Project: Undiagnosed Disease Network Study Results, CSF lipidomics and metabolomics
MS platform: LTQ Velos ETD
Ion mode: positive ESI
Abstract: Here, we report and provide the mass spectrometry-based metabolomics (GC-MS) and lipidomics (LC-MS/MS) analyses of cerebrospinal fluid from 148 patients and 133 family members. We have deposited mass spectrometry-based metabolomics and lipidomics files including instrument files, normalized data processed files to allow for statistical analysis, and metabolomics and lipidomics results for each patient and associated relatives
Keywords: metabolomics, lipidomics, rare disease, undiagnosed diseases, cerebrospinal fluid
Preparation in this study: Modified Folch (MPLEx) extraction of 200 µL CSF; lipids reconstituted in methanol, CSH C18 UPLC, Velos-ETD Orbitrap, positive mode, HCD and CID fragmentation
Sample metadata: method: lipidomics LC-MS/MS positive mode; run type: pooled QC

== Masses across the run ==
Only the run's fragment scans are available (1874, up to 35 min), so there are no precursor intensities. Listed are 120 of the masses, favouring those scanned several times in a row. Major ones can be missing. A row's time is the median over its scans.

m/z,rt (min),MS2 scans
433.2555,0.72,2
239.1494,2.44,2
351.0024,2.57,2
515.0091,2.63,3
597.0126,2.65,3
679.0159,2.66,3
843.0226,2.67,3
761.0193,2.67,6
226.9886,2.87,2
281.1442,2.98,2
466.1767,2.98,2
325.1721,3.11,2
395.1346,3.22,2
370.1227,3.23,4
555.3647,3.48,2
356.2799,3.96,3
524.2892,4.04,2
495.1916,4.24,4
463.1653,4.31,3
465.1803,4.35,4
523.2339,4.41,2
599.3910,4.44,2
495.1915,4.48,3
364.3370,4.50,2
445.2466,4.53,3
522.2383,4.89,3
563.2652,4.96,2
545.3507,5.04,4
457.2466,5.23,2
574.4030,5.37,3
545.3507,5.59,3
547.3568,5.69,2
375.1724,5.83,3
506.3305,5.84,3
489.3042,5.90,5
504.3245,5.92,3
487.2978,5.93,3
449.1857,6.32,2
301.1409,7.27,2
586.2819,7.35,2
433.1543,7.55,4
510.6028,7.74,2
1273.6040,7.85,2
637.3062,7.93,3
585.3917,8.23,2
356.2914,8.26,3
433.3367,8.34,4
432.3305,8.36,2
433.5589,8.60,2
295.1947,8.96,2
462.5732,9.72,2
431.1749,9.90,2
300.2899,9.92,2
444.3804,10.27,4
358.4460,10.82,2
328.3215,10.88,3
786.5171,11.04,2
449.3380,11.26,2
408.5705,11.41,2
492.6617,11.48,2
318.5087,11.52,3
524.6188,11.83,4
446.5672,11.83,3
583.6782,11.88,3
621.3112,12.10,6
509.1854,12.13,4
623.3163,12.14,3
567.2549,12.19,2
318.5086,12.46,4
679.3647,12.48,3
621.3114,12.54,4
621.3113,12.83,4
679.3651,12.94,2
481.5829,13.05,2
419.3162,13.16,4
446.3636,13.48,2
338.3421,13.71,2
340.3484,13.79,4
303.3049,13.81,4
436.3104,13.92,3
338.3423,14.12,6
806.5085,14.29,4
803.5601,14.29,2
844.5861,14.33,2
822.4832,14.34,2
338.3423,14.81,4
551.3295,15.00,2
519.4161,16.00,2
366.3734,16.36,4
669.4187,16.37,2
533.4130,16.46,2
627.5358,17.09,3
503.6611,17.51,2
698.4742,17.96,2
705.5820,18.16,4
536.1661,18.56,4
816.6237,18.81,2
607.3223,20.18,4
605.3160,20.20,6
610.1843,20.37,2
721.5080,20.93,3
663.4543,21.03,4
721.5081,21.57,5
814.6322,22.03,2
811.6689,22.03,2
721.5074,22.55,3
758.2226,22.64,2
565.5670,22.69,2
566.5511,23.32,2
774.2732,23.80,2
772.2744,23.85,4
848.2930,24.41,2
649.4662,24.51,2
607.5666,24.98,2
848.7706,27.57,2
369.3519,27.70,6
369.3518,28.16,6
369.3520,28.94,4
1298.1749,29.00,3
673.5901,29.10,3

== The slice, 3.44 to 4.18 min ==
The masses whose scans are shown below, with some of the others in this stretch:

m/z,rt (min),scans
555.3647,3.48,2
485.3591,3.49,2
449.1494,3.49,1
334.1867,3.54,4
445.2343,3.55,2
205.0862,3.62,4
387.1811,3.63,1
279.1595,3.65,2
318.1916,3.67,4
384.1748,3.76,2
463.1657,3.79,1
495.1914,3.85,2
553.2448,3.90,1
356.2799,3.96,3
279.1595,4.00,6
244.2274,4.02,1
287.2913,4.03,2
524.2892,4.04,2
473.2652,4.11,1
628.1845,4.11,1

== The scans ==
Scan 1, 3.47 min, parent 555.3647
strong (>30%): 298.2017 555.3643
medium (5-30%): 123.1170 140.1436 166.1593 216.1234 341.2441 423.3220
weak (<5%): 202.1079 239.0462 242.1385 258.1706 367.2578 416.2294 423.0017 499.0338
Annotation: C29H51N2O8+; most likely C29H50N2O8 as [M+H]+. No structure assigned. A better scan would help confirm this. Confidence 0.83.
Peaks:
- 123.1170 C9H15+
- 140.1436 C9H18N+
- 166.1593 C11H20N+
- 216.1234 C10H18NO4+
- 298.2017 C16H28NO4+
- 341.2441 C18H33N2O4+
- 416.2294 C20H34NO8+
- 423.3220 C24H43N2O4+
- 555.3643 precursor

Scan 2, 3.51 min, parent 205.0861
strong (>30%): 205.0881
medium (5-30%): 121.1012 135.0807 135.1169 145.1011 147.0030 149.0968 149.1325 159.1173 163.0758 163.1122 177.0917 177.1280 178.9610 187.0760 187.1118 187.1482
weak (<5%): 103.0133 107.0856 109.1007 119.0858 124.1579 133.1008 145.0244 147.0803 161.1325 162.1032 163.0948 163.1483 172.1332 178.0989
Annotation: Best ion formula, uncertain: C12H13O3+. A better scan would help confirm this.

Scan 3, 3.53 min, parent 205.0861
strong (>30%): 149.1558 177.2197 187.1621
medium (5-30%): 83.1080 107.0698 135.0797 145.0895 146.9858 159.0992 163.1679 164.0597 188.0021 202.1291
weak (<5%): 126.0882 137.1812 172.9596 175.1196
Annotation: Best ion formula, uncertain: C12H13O3+. A better scan would help confirm this. Some main peaks are unassigned, so the spectrum may be mixed.

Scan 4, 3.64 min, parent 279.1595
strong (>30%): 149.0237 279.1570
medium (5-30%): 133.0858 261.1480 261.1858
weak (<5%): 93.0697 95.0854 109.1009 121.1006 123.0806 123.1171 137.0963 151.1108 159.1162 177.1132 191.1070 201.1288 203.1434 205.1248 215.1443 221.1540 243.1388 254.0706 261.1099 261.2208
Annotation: C16H23O4+; most likely C16H22O4 as [M+H]+. No structure assigned. Confidence 1.00.
Ranked candidates for C16H22O4 [M+H]+:
- Dibutyl phthalate, CCCCOC(=O)c1ccccc1C(=O)OCCCC: 0.17
- Octyl hydrogen phthalate, CCCCCCCCOC(=O)c1ccccc1C(=O)O: 0.03
- CC(=O)OCc1c(C)c(C)c(COC(C)=O)c(C)c1C: 0.03
- Diisobutyl phthalate, CC(C)COC(=O)c1ccccc1C(=O)OCC(C)C: 0.03
- not listed: 0.74
Peaks:
- 149.0237 C8H5O3+
- 243.1388 C16H19O2+ (loss of 2 H2O)
- 261.1480 C16H21O3+ (loss of H2O)
- 279.1570 precursor

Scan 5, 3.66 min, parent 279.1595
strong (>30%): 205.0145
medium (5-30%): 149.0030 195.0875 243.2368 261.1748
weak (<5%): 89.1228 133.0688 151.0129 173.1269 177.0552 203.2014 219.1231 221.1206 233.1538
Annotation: The ion is C16H23O4+. A better scan would help confirm this. Some main peaks are unassigned, so the spectrum may be mixed.

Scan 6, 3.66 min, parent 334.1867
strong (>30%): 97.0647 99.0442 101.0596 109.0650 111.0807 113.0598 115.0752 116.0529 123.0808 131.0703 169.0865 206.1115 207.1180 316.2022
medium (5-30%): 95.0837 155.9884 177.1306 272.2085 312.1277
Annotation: C15H28NO7+; most likely C15H24O7 as [M+NH4]+. No structure assigned. A better scan would help confirm this. Confidence 0.73.
Peaks:
- 97.0647 C6H9O+
- 99.0442 C5H7O2+
- 101.0596 C5H9O2+
- 109.0650 C7H9O+
- 111.0807 C7H11O+
- 113.0598 C6H9O2+
- 115.0752 C6H11O2+
- 123.0808 C8H11O+
- 131.0703 C6H11O3+
- 169.0865 C9H13O3+

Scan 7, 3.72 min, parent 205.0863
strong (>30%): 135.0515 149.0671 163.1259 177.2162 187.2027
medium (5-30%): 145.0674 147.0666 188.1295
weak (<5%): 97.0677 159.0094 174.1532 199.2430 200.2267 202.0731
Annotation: Best ion formula, uncertain: C12H13O3+. A better scan would help confirm this. Some main peaks are unassigned, so the spectrum may be mixed.

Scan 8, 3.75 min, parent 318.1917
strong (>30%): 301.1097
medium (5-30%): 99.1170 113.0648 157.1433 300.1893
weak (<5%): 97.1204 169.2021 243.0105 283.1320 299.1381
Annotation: The ion is C15H28NO6+. A better scan would help confirm this. Some main peaks are unassigned, so the spectrum may be mixed.

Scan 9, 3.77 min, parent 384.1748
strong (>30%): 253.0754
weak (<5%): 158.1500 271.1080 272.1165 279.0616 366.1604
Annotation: The ion is C21H26N3O2S+. A better scan would help confirm this. Some main peaks are unassigned, so the spectrum may be mixed.

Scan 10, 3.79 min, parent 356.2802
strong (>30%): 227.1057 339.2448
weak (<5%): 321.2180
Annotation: Best ion formula, uncertain: C20H38NO4+. A better scan would help confirm this. Some main peaks are unassigned, so the spectrum may be mixed.

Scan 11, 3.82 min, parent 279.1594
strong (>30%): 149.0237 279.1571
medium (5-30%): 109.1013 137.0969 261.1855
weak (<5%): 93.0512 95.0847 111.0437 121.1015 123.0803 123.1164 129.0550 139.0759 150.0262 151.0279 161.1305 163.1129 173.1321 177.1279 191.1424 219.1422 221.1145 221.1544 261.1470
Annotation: C16H23O4+; most likely C16H22O4 as [M+H]+. No structure assigned. Confidence 0.94. Class: Benzene and substituted derivatives.
Peaks:
- 109.1013 C8H13+
- 121.1015 C9H13+
- 137.0969 C9H13O+
- 149.0237 C8H5O3+
- 279.1571 precursor

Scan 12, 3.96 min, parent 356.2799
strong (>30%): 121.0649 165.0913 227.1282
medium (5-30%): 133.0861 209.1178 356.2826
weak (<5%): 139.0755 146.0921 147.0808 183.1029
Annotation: Tentatively CC(C)(C)CC(C)(C)c1ccc(OCCOCCOCCO)cc1 or a related isomer (C20H34O4, [M+NH4]+). Confidence 0.52. Class: Benzene and substituted derivatives.
Ranked candidates for C20H34O4 [M+NH4]+:
- CC(C)(C)CC(C)(C)c1ccc(OCCOCCOCCO)cc1: 0.38
- CCCCCC(C)(C)c1ccc(OCCOCCOCCO)cc1: 0.06
- not listed: 0.56
Peaks:
- 121.0649 C8H9O+
- 139.0755 C8H11O2+
- 165.0913 C10H13O2+
- 227.1282 C12H19O4+
- 356.2826 precursor

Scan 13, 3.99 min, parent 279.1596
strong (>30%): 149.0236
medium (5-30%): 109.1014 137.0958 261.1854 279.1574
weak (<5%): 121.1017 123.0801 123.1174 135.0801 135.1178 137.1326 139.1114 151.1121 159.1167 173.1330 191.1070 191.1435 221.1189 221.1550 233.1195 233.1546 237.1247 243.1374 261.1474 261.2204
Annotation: C16H23O4+; most likely C16H22O4 as [M+H]+. No structure assigned. Confidence 0.94. Class: Benzene and substituted derivatives.
Peaks:
- 109.1014 C8H13+
- 123.0801 C8H11O+
- 137.0958 C9H13O+
- 149.0236 C8H5O3+
- 279.1574 precursor

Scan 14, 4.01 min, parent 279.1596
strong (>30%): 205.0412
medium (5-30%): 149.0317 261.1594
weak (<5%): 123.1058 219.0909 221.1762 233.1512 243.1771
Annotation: The ion is C16H23O4+. A better scan would help confirm this. Some main peaks are unassigned, so the spectrum may be mixed.

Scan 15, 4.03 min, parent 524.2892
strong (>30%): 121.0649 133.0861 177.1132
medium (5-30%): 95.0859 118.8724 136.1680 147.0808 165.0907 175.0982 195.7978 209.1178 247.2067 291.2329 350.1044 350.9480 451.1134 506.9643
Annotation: Fragments with one fitting formula: 133.0861 C6H13O3+, 121.0649 C8H9O+, 95.0859 C7H11+.

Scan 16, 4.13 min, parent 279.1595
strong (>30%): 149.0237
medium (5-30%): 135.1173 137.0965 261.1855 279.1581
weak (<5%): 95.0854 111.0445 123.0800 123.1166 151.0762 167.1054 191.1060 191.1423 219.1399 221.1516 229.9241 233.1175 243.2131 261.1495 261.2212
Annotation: C16H23O4+; most likely C16H22O4 as [M+H]+. No structure assigned. Confidence 0.94. Class: Benzene and substituted derivatives.
Peaks:
- 135.1173 C10H15+
- 137.0965 C9H13O+
- 149.0237 C8H5O3+
- 191.1060 C12H15O2+ (loss of C4H8O2)
- 261.1495 C16H21O3+ (loss of H2O)
- 279.1581 precursor

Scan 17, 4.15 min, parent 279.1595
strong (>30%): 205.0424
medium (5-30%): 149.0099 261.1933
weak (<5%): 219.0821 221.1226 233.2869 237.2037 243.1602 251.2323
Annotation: The ion is C16H23O4+. A better scan would help confirm this. Some main peaks are unassigned, so the spectrum may be mixed.

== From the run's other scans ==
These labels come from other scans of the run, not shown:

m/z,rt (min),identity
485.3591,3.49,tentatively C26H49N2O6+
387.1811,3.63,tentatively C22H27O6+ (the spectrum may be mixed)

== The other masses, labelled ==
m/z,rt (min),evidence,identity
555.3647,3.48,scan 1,probably C29H50N2O8 [M+H]+
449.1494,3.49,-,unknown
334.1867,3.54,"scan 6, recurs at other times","probably C15H24O7 [M+NH4]+ (perhaps background, or a peak's tail)"
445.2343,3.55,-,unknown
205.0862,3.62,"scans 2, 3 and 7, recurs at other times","tentatively C12H13O3+ (perhaps background, or a peak's tail)"
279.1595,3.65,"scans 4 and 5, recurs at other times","probably C16H22O4 [M+H]+ (perhaps background, or a peak's tail)"
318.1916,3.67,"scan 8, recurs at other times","probably C15H28NO6+ (the spectrum may be mixed) (perhaps background, or a peak's tail)"
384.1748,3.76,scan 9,probably C21H26N3O2S+ (the spectrum may be mixed)
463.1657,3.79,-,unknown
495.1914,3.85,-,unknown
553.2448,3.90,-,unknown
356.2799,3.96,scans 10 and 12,"tentatively CC(C)(C)CC(C)(C)c1ccc(OCCOCCOCCO)cc1 or an isomer, C20H34O4 [M+NH4]+, usually a lab contaminant"
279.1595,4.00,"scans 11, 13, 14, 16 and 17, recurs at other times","probably C16H22O4 [M+H]+ (perhaps background, or a peak's tail)"
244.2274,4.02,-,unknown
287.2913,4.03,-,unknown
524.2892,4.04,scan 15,unknown
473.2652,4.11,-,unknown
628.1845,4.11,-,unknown